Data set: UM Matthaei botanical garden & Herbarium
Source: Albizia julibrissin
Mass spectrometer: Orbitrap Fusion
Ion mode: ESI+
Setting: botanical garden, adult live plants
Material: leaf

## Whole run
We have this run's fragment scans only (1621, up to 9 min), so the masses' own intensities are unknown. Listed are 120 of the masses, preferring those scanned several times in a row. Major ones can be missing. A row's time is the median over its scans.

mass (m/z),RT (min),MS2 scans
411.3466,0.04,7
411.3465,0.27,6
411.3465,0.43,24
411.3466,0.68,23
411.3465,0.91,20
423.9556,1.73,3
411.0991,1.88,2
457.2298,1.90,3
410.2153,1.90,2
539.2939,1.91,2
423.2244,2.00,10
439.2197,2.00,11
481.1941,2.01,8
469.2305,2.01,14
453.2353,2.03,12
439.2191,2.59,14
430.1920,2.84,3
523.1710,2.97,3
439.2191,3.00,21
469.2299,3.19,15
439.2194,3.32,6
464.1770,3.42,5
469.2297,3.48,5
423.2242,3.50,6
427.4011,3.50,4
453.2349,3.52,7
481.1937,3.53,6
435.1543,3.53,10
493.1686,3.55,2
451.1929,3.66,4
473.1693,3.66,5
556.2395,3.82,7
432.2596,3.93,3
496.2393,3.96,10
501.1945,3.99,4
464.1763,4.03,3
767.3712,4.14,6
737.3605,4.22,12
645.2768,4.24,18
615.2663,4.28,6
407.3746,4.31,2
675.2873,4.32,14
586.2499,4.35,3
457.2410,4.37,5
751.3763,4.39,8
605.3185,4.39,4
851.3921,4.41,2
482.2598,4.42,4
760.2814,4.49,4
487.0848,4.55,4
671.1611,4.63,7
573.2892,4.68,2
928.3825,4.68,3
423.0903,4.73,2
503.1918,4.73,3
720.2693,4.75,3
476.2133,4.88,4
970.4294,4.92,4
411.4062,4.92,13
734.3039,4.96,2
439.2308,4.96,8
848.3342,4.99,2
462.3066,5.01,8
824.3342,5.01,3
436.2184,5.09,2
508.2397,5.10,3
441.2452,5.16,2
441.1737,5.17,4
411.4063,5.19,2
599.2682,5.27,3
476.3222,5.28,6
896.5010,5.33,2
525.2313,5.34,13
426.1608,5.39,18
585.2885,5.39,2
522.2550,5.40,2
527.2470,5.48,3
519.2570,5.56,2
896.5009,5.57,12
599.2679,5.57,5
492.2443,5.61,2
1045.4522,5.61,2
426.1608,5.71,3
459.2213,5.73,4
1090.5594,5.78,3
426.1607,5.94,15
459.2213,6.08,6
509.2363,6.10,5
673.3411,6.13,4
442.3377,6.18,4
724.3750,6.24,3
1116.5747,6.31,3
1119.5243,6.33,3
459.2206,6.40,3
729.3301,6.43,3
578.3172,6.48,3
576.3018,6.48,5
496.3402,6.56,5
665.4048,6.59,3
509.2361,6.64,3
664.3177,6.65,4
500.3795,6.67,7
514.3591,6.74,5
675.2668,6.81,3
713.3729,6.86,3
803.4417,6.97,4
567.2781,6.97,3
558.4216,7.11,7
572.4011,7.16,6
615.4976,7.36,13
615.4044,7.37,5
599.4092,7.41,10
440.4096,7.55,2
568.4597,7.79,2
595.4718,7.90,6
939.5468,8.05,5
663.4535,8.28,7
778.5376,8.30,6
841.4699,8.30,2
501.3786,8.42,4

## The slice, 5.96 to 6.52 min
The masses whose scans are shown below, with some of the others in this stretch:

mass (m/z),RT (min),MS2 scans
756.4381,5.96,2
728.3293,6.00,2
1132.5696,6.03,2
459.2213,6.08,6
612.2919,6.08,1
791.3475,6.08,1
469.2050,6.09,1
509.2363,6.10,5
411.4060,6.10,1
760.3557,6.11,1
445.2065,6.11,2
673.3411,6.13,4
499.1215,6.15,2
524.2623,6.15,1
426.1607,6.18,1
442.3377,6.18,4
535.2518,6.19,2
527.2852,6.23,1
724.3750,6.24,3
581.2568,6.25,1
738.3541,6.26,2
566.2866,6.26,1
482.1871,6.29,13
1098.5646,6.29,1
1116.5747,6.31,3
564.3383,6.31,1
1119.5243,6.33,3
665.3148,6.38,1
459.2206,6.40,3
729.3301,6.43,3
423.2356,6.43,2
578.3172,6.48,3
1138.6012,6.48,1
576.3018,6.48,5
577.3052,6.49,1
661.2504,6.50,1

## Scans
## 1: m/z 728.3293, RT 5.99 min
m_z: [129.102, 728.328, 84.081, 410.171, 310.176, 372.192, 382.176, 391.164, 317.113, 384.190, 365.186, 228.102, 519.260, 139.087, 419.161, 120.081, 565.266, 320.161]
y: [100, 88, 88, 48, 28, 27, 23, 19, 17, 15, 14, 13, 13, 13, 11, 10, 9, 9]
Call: Fragments with one fitting formula: 120.081 C8H10N+, 84.081 C5H10N+. Tentative formulas, best first: C44H46N3O7+ 0.12. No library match.

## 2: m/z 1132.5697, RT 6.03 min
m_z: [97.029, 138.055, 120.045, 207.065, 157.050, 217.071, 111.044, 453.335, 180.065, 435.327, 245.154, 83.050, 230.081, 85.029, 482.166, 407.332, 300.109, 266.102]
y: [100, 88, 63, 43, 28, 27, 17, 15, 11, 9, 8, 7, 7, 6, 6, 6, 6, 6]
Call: Best ion formula, uncertain: C51H90NO26+. Another ion of the same compound would help confirm this.
Peak assignments: 482.166 C22H28NO11+ | 453.335 C30H45O3+ | 435.327 C30H43O2+ | 407.332 C29H43O+ | 300.109 C13H18NO7+ | 266.102 C13H16NO5+ | 245.154 C16H21O2+ | 230.081 C13H12NO3+ | 217.071 C9H13O6+ | 207.065 C11H11O4+ | 180.065 C9H10NO3+ | 157.050 C7H9O4+ | 138.055 C7H8NO2+ | 120.045 C7H6NO+ | 111.044 C6H7O2+ | 97.029 C5H5O2+ | 85.029 C4H5O2+ | 83.050 C5H7O+

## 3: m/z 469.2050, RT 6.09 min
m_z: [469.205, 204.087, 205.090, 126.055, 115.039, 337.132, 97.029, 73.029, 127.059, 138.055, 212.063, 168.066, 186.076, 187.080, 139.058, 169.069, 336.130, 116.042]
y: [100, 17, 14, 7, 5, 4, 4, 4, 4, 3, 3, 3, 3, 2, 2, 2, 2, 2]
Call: Fragments with one fitting formula: 168.066 C8H10NO3+, 126.055 C6H8NO2+, 115.039 C5H7O3+, 97.029 C5H5O2+, 73.029 C3H5O2+. No confident formula. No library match.

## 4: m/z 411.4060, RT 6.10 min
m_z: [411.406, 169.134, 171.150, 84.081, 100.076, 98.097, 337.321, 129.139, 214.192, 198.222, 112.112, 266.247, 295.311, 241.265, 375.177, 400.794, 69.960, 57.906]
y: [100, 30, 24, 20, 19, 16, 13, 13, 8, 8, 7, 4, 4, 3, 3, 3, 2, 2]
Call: Ion C24H51N4O+, likely [M+H]+ of C24H50N4O; structure open.
Possible structures for C24H50N4O [M+H]+ (probability): 0.24 8-undecyl-1,5,9,13-tetrazacycloheptadecan-6-one, CCCCCCCCCCCC1CC(=O)NCCCNCCCCNCCCN1 | 0.76 not listed
Peak assignments: 411.406 C24H51N4O+ precursor | 337.321 C21H41N2O+ | 295.311 C19H39N2+ | 241.265 C15H33N2+ | 214.192 C11H24N3O+ | 198.222 C13H28N+ | 171.150 C9H19N2O+ | 169.134 C9H17N2O+ | 129.139 C7H17N2+ | 112.112 C7H14N+ | 100.076 C5H10NO+ | 98.097 C6H12N+ | 84.081 C5H10N+

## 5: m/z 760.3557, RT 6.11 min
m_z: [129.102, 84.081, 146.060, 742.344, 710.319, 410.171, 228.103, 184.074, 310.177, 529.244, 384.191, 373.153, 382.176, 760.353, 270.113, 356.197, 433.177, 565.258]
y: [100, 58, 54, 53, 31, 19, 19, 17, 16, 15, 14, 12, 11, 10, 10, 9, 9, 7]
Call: Mass differences fit H2O to 742.344. Fragments with one fitting formula: 84.081 C5H10N+. No confident formula. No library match.

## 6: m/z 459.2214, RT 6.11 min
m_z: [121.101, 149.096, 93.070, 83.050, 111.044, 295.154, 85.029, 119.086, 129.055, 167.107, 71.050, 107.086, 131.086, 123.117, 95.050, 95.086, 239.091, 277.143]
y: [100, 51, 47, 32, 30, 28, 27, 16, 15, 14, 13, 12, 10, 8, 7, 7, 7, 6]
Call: Tentative formulas, best first: C22H35O10+ 0.54. Top candidate: [M+H]+ of C22H34O10. Under C22H35O10+: fragments: 295.154 C16H23O5+, 277.143 C16H21O4+, 239.091 C12H15O5+, 167.107 C10H15O2+, 149.096 C10H13O+, 131.086 C10H11+, 129.055 C6H9O3+, 123.117 C9H15+, 121.101 C9H13+, 119.086 C9H11+, 111.044 C6H7O2+, 107.086 C8H11+, 95.086 C7H11+, 95.050 C6H7O+, 93.070 C7H9+, 85.029 C4H5O2+, 83.050 C5H7O+, 71.050 C4H7O+. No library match.

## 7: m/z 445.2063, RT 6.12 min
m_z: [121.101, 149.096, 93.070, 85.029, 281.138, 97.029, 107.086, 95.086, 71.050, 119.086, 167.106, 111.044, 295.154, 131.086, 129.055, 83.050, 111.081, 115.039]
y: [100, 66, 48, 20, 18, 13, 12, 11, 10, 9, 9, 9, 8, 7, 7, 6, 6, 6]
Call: Ion formula C21H33O10+; adduct and structure open.
Peak assignments: 295.154 C16H23O5+ | 281.138 C15H21O5+ | 167.106 C10H15O2+ | 149.096 C10H13O+ | 131.086 C10H11+ | 129.055 C6H9O3+ | 121.101 C9H13+ | 119.086 C9H11+ | 115.039 C5H7O3+ | 111.081 C7H11O+ | 111.044 C6H7O2+ | 107.086 C8H11+ | 97.029 C5H5O2+ | 95.086 C7H11+ | 93.070 C7H9+ | 85.029 C4H5O2+ | 83.050 C5H7O+ | 71.050 C4H7O+

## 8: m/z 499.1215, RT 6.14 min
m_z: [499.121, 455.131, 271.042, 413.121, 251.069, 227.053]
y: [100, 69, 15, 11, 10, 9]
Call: Ion C23H24NaO11+, likely [M+Na]+ of C23H24O11; structure open.
Possible structures for C23H24O11 [M+Na]+ (probability): 0.20 O=C(O)CC(=O)OCC1OC(Oc2ccccc2COC(=O)c2ccccc2)C(O)C(O)C1O (in silico) | 0.80 not listed
Peak assignments: 499.121 C23H24NaO11+ precursor | 455.131 C22H24NaO9+ | 413.121 C20H22NaO8+ | 271.042 C9H12NaO8+ | 251.069 C14H12NaO3+ | 227.053 C8H12NaO6+

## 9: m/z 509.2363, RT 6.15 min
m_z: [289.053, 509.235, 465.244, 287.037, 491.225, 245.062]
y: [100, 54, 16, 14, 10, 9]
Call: Ion C24H38NaO10+, likely [M+Na]+ of C24H38O10; structure open.
Peak assignments: 509.235 C24H38NaO10+ precursor | 491.225 C24H36NaO9+ | 289.053 C9H14NaO9+ | 287.037 C9H12NaO9+

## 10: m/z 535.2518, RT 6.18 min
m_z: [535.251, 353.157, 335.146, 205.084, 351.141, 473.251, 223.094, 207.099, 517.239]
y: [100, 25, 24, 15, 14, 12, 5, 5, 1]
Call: Ion C26H40NaO10+, likely [M+Na]+ of C26H40O10; structure open.
Peak assignments: 535.251 C26H40NaO10+ precursor | 473.251 C25H38NaO7+ | 353.157 C16H26NaO7+ | 351.141 C16H24NaO7+ | 335.146 C16H24NaO6+ | 223.094 C10H16NaO4+ | 207.099 C10H16NaO3+ | 205.084 C10H14NaO3+

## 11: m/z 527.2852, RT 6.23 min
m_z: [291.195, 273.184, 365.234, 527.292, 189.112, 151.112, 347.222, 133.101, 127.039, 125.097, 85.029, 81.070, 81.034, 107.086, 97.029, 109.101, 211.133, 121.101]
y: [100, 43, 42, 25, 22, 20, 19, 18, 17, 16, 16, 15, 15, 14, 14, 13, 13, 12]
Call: Best ion formula, uncertain: C27H43O10+.
Peak assignments: 527.292 C27H43O10+ precursor | 365.234 C21H33O5+ | 347.222 C21H31O4+ | 291.195 C18H27O3+ | 211.133 C12H19O3+ | 189.112 C9H17O4+ | 151.112 C10H15O+ | 133.101 C10H13+ | 127.039 C6H7O3+ | 125.097 C8H13O+ | 121.101 C9H13+ | 109.101 C8H13+ | 107.086 C8H11+ | 97.029 C5H5O2+ | 85.029 C4H5O2+ | 81.070 C6H9+ | 81.034 C5H5O+

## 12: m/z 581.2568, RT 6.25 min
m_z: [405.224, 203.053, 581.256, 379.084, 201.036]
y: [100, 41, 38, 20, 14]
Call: Best ion formula, uncertain: C27H42NaO12+.
Peak assignments: 581.256 C27H42NaO12+ precursor | 405.224 C21H34NaO6+ | 379.084 C12H20NaO12+ | 203.053 C6H12NaO6+

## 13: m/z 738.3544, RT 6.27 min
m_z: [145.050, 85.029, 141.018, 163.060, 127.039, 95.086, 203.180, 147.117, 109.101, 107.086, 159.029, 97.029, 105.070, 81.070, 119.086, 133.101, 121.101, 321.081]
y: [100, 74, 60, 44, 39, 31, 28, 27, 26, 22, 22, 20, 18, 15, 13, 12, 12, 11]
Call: Ion C33H56NO17+, likely [M+NH4]+ of C33H52O17; structure open.
Peak assignments: 321.081 C12H17O10+ | 203.180 C15H23+ | 163.060 C6H11O5+ | 159.029 C6H7O5+ | 147.117 C11H15+ | 145.050 C6H9O4+ | 141.018 C6H5O4+ | 133.101 C10H13+ | 127.039 C6H7O3+ | 121.101 C9H13+ | 119.086 C9H11+ | 109.101 C8H13+ | 107.086 C8H11+ | 105.070 C8H9+ | 97.029 C5H5O2+ | 95.086 C7H11+ | 85.029 C4H5O2+ | 81.070 C6H9+

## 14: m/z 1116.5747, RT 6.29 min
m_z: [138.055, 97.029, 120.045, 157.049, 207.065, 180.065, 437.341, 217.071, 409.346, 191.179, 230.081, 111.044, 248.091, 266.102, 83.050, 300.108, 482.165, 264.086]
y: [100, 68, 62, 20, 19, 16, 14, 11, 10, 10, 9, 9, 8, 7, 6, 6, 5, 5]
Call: Best ion formula, uncertain: C51H88NO25+. The selected precursor is its M+2 isotope peak.

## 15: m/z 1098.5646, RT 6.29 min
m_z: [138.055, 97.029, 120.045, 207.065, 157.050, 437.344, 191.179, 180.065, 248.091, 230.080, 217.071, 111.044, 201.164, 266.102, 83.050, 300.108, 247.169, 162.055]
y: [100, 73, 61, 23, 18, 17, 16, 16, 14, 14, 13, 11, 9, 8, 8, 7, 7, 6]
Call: Fragments with one fitting formula: 111.044 C6H7O2+, 97.029 C5H5O2+, 83.050 C5H7O+. No confident formula. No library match.

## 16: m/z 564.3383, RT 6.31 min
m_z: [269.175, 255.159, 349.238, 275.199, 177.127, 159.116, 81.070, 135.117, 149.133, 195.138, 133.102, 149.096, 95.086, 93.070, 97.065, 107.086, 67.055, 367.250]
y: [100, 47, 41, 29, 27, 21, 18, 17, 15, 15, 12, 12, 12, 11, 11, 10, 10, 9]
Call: Ion C27H50NO11+, likely [M+NH4]+ of C27H46O11; structure open.
Peak assignments: 367.250 C21H35O5+ | 269.175 C15H25O4+ | 255.159 C14H23O4+ | 195.138 C12H19O2+ | 177.127 C12H17O+ | 159.116 C12H15+ | 149.133 C11H17+ | 149.096 C10H13O+ | 135.117 C10H15+ | 133.102 C10H13+ | 107.086 C8H11+ | 97.065 C6H9O+ | 95.086 C7H11+ | 93.070 C7H9+ | 81.070 C6H9+ | 67.055 C5H7+

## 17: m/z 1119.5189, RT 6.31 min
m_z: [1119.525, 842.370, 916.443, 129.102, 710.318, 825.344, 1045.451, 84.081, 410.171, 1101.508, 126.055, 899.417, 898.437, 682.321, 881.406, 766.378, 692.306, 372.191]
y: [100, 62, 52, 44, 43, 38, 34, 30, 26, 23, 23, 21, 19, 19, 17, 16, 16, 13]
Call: Mass differences fit H2O to 1101.508, C8H13NO5 to 916.443. Fragments with one fitting formula: 84.081 C5H10N+. No confident formula. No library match.

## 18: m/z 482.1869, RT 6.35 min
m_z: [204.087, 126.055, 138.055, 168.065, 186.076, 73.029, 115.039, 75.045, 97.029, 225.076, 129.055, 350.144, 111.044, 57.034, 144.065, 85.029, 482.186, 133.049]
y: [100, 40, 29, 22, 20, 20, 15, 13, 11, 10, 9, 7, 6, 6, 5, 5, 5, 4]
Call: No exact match. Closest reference: Glycan Le-A Trisaccharide, CC(=O)NC1C(O)OC(CO)C(OC2OC(C)C(O)C(O)C2O)C1OC1OC(CO)C(O)C(O)C1O ([M+H-H2O]+ 512.1974), shifted by -30.0106 (-CH2O). That gives C19H32NO13+. Treat the relationship as a lead only.
Peak assignments: 482.186 C19H32NO13+ precursor | 204.087 C8H14NO5+ | 186.076 C8H12NO4+ | 168.065 C8H10NO3+ | 144.065 C6H10NO3+ | 138.055 C7H8NO2+ | 126.055 C6H8NO2+ | 115.039 C5H7O3+ | 111.044 C6H7O2+ | 97.029 C5H5O2+

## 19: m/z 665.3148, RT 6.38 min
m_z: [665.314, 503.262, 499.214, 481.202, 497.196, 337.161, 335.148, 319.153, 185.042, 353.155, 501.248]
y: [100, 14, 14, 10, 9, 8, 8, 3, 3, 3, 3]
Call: Ion C32H50NaO13+, likely [M+Na]+ of C32H50O13; structure open.
Peak assignments: 665.314 C32H50NaO13+ precursor | 503.262 C26H40NaO8+ | 501.248 C26H38NaO8+ | 499.214 C22H36NaO11+ | 353.155 C25H21O2+ | 337.161 C25H21O+ | 335.148 C16H24NaO6+ | 185.042 C6H10NaO5+

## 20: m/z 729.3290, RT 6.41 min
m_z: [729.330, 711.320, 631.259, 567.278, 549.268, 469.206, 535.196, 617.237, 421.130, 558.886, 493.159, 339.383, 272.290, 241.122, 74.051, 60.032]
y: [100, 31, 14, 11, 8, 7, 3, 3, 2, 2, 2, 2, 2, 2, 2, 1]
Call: Best ion formula, uncertain: C33H54NaO16+. Another ion of the same compound would help confirm this.
Peak assignments: 729.330 C33H54NaO16+ precursor | 711.320 C33H52NaO15+ | 567.278 C27H44NaO11+ | 549.268 C27H42NaO10+ | 241.122 C16H17O2+

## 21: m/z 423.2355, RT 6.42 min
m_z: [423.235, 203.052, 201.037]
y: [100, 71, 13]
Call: Ion C21H36NaO7+, likely [M+Na]+ of C21H36O7; structure open.
Peak assignments: 423.235 C21H36NaO7+ precursor | 203.052 C6H12NaO6+ | 201.037 C6H10NaO6+

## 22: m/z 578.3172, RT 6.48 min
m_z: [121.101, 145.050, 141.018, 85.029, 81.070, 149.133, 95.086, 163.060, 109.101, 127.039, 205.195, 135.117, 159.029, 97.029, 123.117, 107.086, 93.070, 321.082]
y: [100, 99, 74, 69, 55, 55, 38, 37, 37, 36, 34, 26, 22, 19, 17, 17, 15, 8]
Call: Ion C27H48NO12+, likely [M+NH4]+ of C27H44O12; structure open.
Peak assignments: 321.082 C12H17O10+ | 205.195 C15H25+ | 163.060 C6H11O5+ | 159.029 C6H7O5+ | 149.133 C11H17+ | 145.050 C6H9O4+ | 141.018 C6H5O4+ | 135.117 C10H15+ | 127.039 C6H7O3+ | 123.117 C9H15+ | 121.101 C9H13+ | 109.101 C8H13+ | 107.086 C8H11+ | 97.029 C5H5O2+ | 95.086 C7H11+ | 93.070 C7H9+ | 85.029 C4H5O2+ | 81.070 C6H9+

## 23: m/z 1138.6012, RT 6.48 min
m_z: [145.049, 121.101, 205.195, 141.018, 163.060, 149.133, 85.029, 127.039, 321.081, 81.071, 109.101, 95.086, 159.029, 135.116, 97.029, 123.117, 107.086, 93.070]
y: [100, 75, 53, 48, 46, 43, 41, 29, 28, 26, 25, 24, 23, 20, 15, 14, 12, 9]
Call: Comes out with scan 22, and the two masses fit one molecule, C27H44O12, as [M+NH4]+ there and [2M+NH4]+ here. That would make the ion C54H92NO24+.
Possible structures for C54H88O24 [M+NH4]+ (probability): 0.13 Camellioside D, CC1(C)CCC2(CO)C(O)CC3(C)C(=CCC4C5(C)CCC(OC6OC(C(=O)O)C(O)C(OC7OC(CO)C(O)C(O)C7OC7OC(CO)C(O)C(O)C7O)C6OC6OC(CO)C(O)C(O)C6O)C(C)(C)C5CCC43C)C2C1 | 0.04 CC1(CO)CCC2(C(=O)OC3OC(CO)C(O)C(O)C3O)CCC3(C)C(=CCC4C5(C)CCC(OC6OC(CO)C(OC7OC(CO)C(O)C(O)C7O)C(OC7OC(CO)C(O)C(O)C7O)C6O)C(C)(C)C5CCC43C)C2C1 | 0.83 not listed
Peak assignments: 321.081 C12H17O10+ | 205.195 C15H25+ | 163.060 C6H11O5+ | 159.029 C6H7O5+ | 149.133 C11H17+ | 145.049 C6H9O4+ | 141.018 C6H5O4+ | 135.116 C10H15+ | 127.039 C6H7O3+ | 123.117 C9H15+ | 121.101 C9H13+ | 109.101 C8H13+ | 107.086 C8H11+ | 97.029 C5H5O2+ | 95.086 C7H11+ | 93.070 C7H9+ | 85.029 C4H5O2+ | 81.071 C6H9+

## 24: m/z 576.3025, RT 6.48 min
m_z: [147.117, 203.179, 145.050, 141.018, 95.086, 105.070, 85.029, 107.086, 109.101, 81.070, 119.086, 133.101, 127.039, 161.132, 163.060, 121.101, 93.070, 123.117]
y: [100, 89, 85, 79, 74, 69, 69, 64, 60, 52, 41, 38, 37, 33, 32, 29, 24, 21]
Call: Ion C27H46NO12+, likely [M+NH4]+ of C27H42O12; structure open.
Peak assignments: 203.179 C15H23+ | 163.060 C6H11O5+ | 161.132 C12H17+ | 147.117 C11H15+ | 145.050 C6H9O4+ | 141.018 C6H5O4+ | 133.101 C10H13+ | 127.039 C6H7O3+ | 123.117 C9H15+ | 121.101 C9H13+ | 119.086 C9H11+ | 109.101 C8H13+ | 107.086 C8H11+ | 105.070 C8H9+ | 95.086 C7H11+ | 93.070 C7H9+ | 85.029 C4H5O2+ | 81.070 C6H9+

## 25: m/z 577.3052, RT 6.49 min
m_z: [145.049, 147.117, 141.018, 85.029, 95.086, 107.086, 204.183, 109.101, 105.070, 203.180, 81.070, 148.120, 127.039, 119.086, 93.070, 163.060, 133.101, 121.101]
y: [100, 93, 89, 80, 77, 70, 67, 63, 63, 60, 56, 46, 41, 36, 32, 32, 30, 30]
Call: Ion C27H46NO12+, likely [M+NH4]+ of C27H42O12; structure open. The selected precursor is its M+1 isotope peak.

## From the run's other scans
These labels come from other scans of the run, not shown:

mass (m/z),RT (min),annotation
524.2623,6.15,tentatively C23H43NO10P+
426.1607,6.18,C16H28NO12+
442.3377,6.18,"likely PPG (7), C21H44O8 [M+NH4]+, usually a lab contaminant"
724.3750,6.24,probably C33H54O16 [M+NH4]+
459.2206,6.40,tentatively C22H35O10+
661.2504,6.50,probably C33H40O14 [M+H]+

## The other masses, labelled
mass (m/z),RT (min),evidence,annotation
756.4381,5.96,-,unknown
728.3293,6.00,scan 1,unknown
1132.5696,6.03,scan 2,tentatively C51H90NO26+
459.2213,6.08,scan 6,unknown
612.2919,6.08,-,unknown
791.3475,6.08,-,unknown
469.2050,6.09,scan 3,unknown
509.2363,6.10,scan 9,probably C24H38O10 [M+Na]+
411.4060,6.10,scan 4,probably C24H50N4O [M+H]+
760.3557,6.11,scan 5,unknown
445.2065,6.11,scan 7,C21H33O10+
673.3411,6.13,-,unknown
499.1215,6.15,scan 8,probably C23H24O11 [M+Na]+
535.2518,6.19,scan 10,probably C26H40O10 [M+Na]+
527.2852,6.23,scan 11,tentatively C27H43O10+
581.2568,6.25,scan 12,tentatively C27H42NaO12+
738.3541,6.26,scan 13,probably C33H52O17 [M+NH4]+
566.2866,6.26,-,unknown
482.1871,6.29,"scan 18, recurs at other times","C19H32NO13+ (perhaps background, or a peak's tail)"
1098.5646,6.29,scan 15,unknown
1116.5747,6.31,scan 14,perhaps an isotope peak of C51H88NO25+
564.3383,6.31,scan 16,probably C27H46O11 [M+NH4]+
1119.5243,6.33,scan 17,unknown
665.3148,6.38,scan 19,probably C32H50O13 [M+Na]+
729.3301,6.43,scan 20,tentatively C33H54NaO16+
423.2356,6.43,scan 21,probably C21H36O7 [M+Na]+
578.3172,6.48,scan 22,probably C27H44O12 [M+NH4]+
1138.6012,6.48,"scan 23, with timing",probably [2M+NH4]+ of the molecule that gives 578.3172 (C27H44O12)
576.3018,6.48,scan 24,probably C27H42O12 [M+NH4]+
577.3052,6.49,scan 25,perhaps an isotope peak of C27H46NO12+

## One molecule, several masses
- At 6.48 min, 2 masses probably come from one molecule, C27H44O12: 578.3172 [M+NH4]+ and 1138.6012 [2M+NH4]+.